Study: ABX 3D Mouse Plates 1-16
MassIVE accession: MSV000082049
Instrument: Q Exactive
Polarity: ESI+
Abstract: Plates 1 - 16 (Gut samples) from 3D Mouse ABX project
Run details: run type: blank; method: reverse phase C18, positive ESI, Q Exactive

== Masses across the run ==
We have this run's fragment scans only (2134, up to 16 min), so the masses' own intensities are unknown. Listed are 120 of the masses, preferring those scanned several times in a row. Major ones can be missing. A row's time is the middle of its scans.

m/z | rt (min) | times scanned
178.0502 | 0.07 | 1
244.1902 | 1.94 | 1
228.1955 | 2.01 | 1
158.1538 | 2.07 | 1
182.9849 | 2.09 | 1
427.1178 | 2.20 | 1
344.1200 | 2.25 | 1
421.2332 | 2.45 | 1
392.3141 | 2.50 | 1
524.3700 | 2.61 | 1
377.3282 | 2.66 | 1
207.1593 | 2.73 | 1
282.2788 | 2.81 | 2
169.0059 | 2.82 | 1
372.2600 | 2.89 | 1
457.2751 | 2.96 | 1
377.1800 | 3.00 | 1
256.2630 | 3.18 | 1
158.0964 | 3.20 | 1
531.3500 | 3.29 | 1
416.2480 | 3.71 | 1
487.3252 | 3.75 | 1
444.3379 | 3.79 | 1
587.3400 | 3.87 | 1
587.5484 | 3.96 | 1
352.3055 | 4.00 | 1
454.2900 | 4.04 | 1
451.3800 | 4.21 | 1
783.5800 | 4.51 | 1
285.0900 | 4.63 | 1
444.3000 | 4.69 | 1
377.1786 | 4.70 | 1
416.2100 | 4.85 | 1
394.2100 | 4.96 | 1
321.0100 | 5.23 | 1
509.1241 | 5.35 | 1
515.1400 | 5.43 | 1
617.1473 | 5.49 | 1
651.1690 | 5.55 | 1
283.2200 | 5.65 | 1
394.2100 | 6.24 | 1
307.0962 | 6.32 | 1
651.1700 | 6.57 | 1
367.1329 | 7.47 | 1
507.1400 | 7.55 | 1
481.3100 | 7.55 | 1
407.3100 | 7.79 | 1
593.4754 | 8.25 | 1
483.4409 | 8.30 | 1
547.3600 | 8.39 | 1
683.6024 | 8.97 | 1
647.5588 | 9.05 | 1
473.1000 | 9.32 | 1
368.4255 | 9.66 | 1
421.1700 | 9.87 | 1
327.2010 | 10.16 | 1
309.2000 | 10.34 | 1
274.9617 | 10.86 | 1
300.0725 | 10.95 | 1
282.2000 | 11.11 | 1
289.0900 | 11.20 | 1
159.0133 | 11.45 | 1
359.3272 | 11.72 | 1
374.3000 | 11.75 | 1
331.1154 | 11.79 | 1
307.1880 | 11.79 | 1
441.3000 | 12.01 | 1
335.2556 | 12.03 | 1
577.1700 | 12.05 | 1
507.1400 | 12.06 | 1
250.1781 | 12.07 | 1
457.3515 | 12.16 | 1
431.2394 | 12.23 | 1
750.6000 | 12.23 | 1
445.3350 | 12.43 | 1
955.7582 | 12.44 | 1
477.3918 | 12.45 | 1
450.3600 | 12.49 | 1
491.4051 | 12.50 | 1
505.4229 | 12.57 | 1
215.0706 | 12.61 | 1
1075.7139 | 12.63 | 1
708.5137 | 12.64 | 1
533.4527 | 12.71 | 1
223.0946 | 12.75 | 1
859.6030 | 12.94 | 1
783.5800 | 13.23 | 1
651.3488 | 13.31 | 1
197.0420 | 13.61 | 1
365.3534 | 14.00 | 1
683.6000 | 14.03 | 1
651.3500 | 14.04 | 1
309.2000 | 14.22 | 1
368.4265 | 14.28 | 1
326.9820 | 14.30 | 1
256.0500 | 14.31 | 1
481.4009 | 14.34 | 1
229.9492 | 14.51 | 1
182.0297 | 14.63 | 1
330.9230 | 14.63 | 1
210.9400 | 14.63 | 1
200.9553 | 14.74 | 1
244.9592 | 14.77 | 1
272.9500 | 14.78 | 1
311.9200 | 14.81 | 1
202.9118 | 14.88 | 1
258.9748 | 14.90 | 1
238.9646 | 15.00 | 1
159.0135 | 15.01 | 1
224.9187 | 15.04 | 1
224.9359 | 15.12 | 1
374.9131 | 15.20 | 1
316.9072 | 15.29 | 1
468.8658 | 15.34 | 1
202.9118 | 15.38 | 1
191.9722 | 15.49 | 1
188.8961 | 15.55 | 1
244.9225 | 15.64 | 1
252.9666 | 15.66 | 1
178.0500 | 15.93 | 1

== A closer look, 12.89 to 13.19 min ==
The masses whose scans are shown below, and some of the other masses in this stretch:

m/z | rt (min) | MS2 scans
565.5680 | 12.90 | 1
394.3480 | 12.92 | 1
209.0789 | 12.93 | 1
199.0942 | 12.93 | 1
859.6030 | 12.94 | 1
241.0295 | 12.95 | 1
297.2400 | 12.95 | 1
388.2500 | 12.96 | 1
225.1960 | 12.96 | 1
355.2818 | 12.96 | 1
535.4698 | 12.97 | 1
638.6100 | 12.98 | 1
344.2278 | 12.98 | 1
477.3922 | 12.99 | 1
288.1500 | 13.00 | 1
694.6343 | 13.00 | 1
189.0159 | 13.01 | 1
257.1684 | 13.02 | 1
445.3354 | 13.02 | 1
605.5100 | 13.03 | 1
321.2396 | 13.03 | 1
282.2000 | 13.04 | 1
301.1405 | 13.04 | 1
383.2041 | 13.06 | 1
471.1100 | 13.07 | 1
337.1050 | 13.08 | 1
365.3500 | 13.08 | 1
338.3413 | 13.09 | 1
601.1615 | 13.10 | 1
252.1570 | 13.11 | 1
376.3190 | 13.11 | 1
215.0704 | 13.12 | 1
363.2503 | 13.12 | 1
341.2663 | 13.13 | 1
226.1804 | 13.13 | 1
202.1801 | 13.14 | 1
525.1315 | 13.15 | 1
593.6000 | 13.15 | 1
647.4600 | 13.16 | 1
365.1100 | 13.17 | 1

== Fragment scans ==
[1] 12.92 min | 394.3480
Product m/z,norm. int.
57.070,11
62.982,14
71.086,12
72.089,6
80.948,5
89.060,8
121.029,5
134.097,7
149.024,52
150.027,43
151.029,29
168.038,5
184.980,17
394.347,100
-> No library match. No formula scored well. By mass alone: 134.097 C9H12N+, 89.060 C4H9O2+, 71.086 C5H11+, 57.070 C4H9+.

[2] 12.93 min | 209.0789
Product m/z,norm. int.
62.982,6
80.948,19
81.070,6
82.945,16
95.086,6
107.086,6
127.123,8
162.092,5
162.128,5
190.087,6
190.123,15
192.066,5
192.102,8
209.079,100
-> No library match. No formula scored well. By mass alone: 107.086 C8H11+, 95.086 C7H11+, 81.070 C6H9+.

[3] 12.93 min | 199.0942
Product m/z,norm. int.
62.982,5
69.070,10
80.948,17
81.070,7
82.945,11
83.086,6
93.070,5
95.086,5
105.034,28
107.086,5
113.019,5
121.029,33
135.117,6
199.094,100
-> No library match. No formula scored well. By mass alone: 83.086 C6H11+, 69.070 C5H9+.

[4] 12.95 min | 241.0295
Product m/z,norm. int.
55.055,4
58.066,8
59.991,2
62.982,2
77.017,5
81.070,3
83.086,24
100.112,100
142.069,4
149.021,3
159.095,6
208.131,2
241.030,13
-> Composition C12H10NaO2S+; not identified further. This ion alone may not settle the call.

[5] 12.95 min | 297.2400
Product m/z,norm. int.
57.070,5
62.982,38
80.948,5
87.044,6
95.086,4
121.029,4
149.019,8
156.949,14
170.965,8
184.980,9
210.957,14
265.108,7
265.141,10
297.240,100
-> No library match. No formula scored well. By mass alone: 95.086 C7H11+, 87.044 C4H7O2+, 57.070 C4H9+.

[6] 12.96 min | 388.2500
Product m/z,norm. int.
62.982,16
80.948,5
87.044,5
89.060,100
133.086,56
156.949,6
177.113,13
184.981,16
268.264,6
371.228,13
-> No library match. Candidate ion formulas, none certain: C20H38NO4S+, score 0.09. By mass alone: 89.060 C4H9O2+.

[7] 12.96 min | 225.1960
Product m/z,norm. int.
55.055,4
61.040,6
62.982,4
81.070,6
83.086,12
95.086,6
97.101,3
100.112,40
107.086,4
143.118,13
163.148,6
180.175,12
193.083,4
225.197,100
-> Tentatively Dicyclohexylurea, O=C(NC1CCCCC1)NC1CCCCC1 or a related isomer (C13H24N2O, [M+H]+). Estimated probability 0.69.
Fragment ions:
- 225.197 C13H25N2O+ (precursor)
- 180.175 C12H22N+ (loss of CH3NO)
- 163.148 C12H19+ (loss of CH6N2O)
- 143.118 C7H15N2O+ (loss of C6H10)
- 107.086 C8H11+
- 100.112 C6H14N+
- 97.101 C7H13+
- 95.086 C7H11+
- 83.086 C6H11+
- 81.070 C6H9+
- 55.055 C4H7+
Chance of each structure for C13H24N2O [M+H]+:
- Dicyclohexylurea, O=C(NC1CCCCC1)NC1CCCCC1: 0.37
- other: 0.63

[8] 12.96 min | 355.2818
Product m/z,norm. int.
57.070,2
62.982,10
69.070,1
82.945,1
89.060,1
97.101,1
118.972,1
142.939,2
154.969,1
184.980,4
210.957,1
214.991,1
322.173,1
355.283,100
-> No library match. No formula scored well. By mass alone: 97.101 C7H13+, 89.060 C4H9O2+, 69.070 C5H9+, 57.070 C4H9+.

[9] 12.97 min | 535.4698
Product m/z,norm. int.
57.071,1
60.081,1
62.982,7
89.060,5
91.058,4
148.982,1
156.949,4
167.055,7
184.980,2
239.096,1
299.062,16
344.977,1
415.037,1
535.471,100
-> Likely siloxane background ion. Estimated probability 0.95.

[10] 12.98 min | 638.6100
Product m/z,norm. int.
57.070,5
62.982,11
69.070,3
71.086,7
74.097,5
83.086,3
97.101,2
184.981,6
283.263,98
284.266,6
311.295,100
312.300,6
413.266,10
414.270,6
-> Composition C40H80NO4+; not identified further. Estimated probability 0.95.
Fragment ions:
- 311.295 C20H39O2+
- 283.263 C18H35O2+
- 71.086 C5H11+
- 57.070 C4H9+

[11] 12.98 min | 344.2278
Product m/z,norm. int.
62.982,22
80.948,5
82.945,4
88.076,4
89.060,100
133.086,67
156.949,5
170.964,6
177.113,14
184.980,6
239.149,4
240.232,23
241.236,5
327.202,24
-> [M+NH4]+ of C14H30O8: heptaethylene glycol, OCCOCCOCCOCCOCCOCCOCCO. Estimated probability 0.92. Likely class: Organooxygen compounds.
Fragment ions:
- 327.202 C14H31O8+ (loss of NH3)
- 177.113 C8H17O4+ (*CCOCCOCCOCCO)
- 133.086 C6H13O3+ (*CCOCCOCCO)
- 89.060 C4H9O2+ (*CCOCCO)
Chance of each structure for C14H30O8 [M+NH4]+:
- heptaethylene glycol, OCCOCCOCCOCCOCCOCCOCCO: 0.92
- other: 0.08

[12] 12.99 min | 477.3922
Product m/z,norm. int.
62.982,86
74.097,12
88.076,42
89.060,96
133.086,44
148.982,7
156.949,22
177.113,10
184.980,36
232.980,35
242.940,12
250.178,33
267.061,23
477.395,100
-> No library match. No formula scored well. By mass alone: 89.060 C4H9O2+, 88.076 C4H10NO+, 74.097 C4H12N+.

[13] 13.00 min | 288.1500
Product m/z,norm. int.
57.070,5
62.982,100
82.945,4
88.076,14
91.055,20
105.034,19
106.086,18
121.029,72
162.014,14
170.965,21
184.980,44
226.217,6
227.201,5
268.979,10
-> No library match. No formula scored well. By mass alone: 91.055 C7H7+, 88.076 C4H10NO+.

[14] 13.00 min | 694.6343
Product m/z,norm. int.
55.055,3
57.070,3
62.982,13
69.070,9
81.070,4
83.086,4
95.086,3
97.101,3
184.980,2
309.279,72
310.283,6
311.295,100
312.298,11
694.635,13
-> Tentative composition C43H84NO5+. Estimated probability 0.59.
Fragment ions:
- 694.635 C43H84NO5+ (precursor)
- 311.295 C20H39O2+
- 309.279 C20H37O2+
- 83.086 C6H11+
- 81.070 C6H9+
- 69.070 C5H9+
Chance of each structure for C43H84NO5 [M]+:
- CCCCCCCCC=CCCCCCCCC(=O)OCC[N+](C)(CCO)CCOC(=O)CCCCCCCCCCCCCCCCC: 0.48
- other: 0.52

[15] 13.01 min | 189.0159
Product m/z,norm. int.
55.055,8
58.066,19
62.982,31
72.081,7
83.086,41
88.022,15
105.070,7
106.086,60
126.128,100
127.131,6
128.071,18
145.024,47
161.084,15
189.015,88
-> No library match. No formula scored well.

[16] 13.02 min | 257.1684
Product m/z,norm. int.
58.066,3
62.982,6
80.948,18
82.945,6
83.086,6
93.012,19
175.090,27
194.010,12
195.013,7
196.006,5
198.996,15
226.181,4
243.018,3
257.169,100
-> Tentative composition C13H25N2OS+.

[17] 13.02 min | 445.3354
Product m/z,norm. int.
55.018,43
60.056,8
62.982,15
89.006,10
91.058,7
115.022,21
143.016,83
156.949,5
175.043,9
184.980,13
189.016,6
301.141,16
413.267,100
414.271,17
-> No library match. No formula scored well. By mass alone: 55.018 C3H3O+.

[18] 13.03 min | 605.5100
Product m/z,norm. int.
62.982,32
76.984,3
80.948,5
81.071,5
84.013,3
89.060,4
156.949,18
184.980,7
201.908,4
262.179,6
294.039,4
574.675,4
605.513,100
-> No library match. No formula scored well. By mass alone: 89.060 C4H9O2+, 81.071 C6H9+.

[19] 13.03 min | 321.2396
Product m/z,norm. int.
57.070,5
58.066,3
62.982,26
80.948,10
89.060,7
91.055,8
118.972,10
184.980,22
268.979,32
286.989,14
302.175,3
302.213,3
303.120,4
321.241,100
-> Tentative composition C18H34NaO3+. This spectrum alone may not be enough to confirm it.

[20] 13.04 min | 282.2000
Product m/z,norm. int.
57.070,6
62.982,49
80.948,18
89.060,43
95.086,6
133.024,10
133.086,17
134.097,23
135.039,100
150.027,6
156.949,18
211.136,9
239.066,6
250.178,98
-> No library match. No formula scored well. By mass alone: 134.097 C9H12N+, 95.086 C7H11+, 57.070 C4H9+.

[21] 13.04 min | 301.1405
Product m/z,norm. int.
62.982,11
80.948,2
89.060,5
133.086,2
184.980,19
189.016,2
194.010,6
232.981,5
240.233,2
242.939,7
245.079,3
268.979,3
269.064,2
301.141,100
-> C16H22NaO4+; most likely C16H22O4 as [M+Na]+. No structure assigned.

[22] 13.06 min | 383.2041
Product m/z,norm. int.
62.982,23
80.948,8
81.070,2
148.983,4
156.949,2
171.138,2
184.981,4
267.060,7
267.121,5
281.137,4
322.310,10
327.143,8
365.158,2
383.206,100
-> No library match. No formula scored well. Precursor loses C4H8 to 327.143. By mass alone: 81.070 C6H9+.

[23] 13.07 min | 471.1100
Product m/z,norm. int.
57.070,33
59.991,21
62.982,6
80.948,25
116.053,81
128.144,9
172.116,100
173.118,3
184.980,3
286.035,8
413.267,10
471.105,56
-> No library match. No formula scored well. By mass alone: 128.144 C8H18N+, 57.070 C4H9+.

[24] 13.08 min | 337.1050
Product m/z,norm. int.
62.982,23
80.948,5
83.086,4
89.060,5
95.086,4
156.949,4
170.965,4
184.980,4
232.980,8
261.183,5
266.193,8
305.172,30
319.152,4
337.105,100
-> Tentative composition C18H18NaO5+. This spectrum alone may not be enough to confirm it.

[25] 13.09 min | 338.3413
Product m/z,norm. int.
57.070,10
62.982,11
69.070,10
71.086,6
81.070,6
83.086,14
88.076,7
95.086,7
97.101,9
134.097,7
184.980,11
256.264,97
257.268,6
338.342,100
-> C22H44NO+; most likely C22H43NO as [M+H]+. No structure assigned. Estimated probability 0.92.
Fragment ions:
- 338.342 C22H44NO+ (precursor)
- 256.264 C16H34NO+ (loss of C6H10)
- 97.101 C7H13+
- 95.086 C7H11+
- 88.076 C4H10NO+
- 83.086 C6H11+
- 81.070 C6H9+
- 71.086 C5H11+
- 69.070 C5H9+
- 57.070 C4H9+
Chance of each structure for C22H43NO [M+H]+:
- N-cyclohexylhexadecanamide, CCCCCCCCCCCCCCCC(=O)NC1CCCCC1: 0.19
- other: 0.81

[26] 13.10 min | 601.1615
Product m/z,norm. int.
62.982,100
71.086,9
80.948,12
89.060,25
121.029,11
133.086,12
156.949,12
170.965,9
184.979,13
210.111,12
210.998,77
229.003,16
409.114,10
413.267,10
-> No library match. No formula scored well. By mass alone: 89.060 C4H9O2+, 71.086 C5H11+.

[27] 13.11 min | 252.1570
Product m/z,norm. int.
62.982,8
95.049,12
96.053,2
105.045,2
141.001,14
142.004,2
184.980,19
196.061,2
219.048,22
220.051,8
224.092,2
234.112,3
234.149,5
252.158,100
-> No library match. No formula scored well.

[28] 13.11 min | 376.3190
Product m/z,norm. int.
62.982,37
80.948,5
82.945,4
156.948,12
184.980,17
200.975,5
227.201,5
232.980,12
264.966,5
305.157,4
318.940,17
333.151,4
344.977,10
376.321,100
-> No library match. No formula scored well.

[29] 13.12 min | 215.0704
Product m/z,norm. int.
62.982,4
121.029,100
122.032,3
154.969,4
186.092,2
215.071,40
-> Tentatively 4,4'-Dihydroxybenzophenone, O=C(c1ccc(O)cc1)c1ccc(O)cc1 or a related isomer (C13H10O3, [M+H]+). Estimated probability 0.64.
Chance of each structure for C13H10O3 [M+H]+:
- 4,4'-Dihydroxybenzophenone, O=C(c1ccc(O)cc1)c1ccc(O)cc1: 0.10
- Phenyl salicylate, O=C(Oc1ccccc1)c1ccccc1O: 0.10
- 2,4'-Dihydroxybenzophenone, O=C(c1ccc(O)cc1)c1ccccc1O: 0.08
- 2,2'-Dihydroxybenzophenone, O=C(c1ccccc1O)c1ccccc1O: 0.03
- other: 0.69

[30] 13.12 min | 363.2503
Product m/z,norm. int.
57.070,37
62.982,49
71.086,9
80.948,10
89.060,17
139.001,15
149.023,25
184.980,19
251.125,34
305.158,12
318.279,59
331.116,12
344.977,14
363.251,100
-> Tentative composition C22H35O4+.

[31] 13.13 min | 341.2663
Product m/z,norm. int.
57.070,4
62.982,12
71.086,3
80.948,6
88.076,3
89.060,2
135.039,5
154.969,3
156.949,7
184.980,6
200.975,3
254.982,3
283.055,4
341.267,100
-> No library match. No formula scored well. By mass alone: 89.060 C4H9O2+, 88.076 C4H10NO+, 71.086 C5H11+, 57.070 C4H9+.

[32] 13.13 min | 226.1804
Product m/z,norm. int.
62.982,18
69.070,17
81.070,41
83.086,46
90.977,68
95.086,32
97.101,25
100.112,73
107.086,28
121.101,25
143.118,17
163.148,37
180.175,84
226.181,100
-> Composition C13H24NO2+; not identified further. Estimated probability 0.99.
Fragment ions:
- 226.181 C13H24NO2+ (precursor)
- 180.175 C12H22N+ (loss of CH2O2)
- 163.148 C12H19+ (loss of CH5NO2)
- 121.101 C9H13+
- 107.086 C8H11+
- 100.112 C6H14N+
- 97.101 C7H13+
- 95.086 C7H11+
- 83.086 C6H11+
- 81.070 C6H9+
- 69.070 C5H9+

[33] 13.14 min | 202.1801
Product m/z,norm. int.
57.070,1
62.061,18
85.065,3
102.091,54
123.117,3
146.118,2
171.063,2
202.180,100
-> 4-Hydroxy-1-(2-hydroxyethyl)-2,2,6,6-tetramethylpiperidine, C11H23NO2, [M+H]+, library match (level 2). SMILES CC1(C)CC(O)CC(C)(C)N1CCO.
Fragment ions:
- 202.180 C11H24NO2+ (precursor)
- 146.118 C7H16NO2+ (loss of C4H8)
- 123.117 C9H15+
- 102.091 C5H12NO+
- 85.065 C5H9O+
- 62.061 C2H8NO+

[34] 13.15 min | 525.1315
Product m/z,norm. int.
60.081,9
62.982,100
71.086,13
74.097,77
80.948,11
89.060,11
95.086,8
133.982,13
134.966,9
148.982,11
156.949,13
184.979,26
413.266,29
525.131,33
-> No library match. No formula scored well. By mass alone: 95.086 C7H11+, 89.060 C4H9O2+, 74.097 C4H12N+, 71.086 C5H11+, 60.081 C3H10N+.

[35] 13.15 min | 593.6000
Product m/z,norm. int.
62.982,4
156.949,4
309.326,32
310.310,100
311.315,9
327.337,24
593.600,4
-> Tentatively CCCCCCCCCCCCCCCCCC(=O)NCCNC(=O)CCCCCCCCCCCCCCCCC or a related isomer (C38H76N2O2, [M+H]+). Estimated probability 0.52. Likely class: Fatty Acyls.
Fragment ions:
- 593.600 C38H77N2O2+ (precursor)
- 327.337 C20H43N2O+
- 310.310 C20H40NO+
- 309.326 C20H41N2+
Chance of each structure for C38H76N2O2 [M+H]+:
- CCCCCCCCCCCCCCCCCC(=O)NCCNC(=O)CCCCCCCCCCCCCCCCC: 0.44
- other: 0.56

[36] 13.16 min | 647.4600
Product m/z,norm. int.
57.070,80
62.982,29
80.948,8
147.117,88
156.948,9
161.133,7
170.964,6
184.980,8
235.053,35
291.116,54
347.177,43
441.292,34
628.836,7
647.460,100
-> C42H64O3P+; most likely C42H63O3P as [M+H]+. No structure assigned. Estimated probability 0.93. Likely class: Benzene and substituted derivatives.
Fragment ions:
- 647.460 C42H64O3P+ (precursor)
- 347.177 C20H28O3P+
- 235.053 C12H12O3P+
- 161.133 C12H17+
- 147.117 C11H15+
- 57.070 C4H9+

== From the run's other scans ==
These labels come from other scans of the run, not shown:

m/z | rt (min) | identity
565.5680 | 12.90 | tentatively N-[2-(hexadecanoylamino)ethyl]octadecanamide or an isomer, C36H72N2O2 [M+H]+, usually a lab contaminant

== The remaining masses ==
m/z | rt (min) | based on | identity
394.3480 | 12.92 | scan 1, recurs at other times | no label (perhaps background, or a peak's tail)
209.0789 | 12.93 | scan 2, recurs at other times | no label (perhaps background, or a peak's tail)
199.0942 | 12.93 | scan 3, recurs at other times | no label (perhaps background, or a peak's tail)
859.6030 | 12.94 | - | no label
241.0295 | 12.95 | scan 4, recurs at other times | probably C12H10NaO2S+ (perhaps background, or a peak's tail)
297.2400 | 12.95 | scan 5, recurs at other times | no label (perhaps background, or a peak's tail)
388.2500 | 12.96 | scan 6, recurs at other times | no label (perhaps background, or a peak's tail)
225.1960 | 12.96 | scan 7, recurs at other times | tentatively Dicyclohexylurea or an isomer, C13H24N2O [M+H]+, usually a lab contaminant (perhaps background, or a peak's tail)
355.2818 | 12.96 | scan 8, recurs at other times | no label (perhaps background, or a peak's tail)
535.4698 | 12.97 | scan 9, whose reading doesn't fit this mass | no label
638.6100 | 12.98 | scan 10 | C40H80NO4+
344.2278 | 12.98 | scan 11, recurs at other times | heptaethylene glycol, C14H30O8 [M+NH4]+, usually a lab contaminant (perhaps background, or a peak's tail)
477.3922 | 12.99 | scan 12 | no label
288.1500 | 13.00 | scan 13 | no label
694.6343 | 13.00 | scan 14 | tentatively C43H84NO5+
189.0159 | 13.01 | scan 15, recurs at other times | no label (perhaps background, or a peak's tail)
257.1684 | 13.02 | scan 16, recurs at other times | tentatively C13H25N2OS+ (perhaps background, or a peak's tail)
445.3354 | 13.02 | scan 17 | no label
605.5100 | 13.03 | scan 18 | no label
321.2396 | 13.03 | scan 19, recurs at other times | tentatively C18H34NaO3+ (perhaps background, or a peak's tail)
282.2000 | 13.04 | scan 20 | no label
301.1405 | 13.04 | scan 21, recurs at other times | probably C16H22O4 [M+Na]+ (perhaps background, or a peak's tail)
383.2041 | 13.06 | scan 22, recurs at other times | no label (perhaps background, or a peak's tail)
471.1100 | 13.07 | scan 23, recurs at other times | no label (perhaps background, or a peak's tail)
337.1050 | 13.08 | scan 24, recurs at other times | tentatively C18H18NaO5+ (perhaps background, or a peak's tail)
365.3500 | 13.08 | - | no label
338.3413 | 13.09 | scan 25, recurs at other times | probably C22H43NO [M+H]+ (perhaps background, or a peak's tail)
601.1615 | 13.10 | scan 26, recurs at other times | no label (perhaps background, or a peak's tail)
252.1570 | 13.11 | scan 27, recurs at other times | no label (perhaps background, or a peak's tail)
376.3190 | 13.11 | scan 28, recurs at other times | no label (perhaps background, or a peak's tail)
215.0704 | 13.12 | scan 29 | tentatively 4,4'-Dihydroxybenzophenone or an isomer, C13H10O3 [M+H]+, usually a lab contaminant
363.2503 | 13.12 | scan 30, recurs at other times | tentatively C22H35O4+ (perhaps background, or a peak's tail)
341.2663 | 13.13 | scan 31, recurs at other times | no label (perhaps background, or a peak's tail)
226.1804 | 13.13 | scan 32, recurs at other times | C13H24NO2+ (perhaps background, or a peak's tail)
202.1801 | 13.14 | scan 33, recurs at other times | putatively 4-Hydroxy-1-(2-hydroxyethyl)-2,2,6,6-tetramethylpiperidine, C11H23NO2 [M+H]+, usually a lab contaminant (perhaps background, or a peak's tail)
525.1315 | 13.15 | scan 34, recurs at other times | no label (perhaps background, or a peak's tail)
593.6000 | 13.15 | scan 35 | tentatively CCCCCCCCCCCCCCCCCC(=O)NCCNC(=O)CCCCCCCCCCCCCCCCC or an isomer, C38H76N2O2 [M+H]+, usually a lab contaminant
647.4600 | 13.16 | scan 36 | probably C42H63O3P [M+H]+
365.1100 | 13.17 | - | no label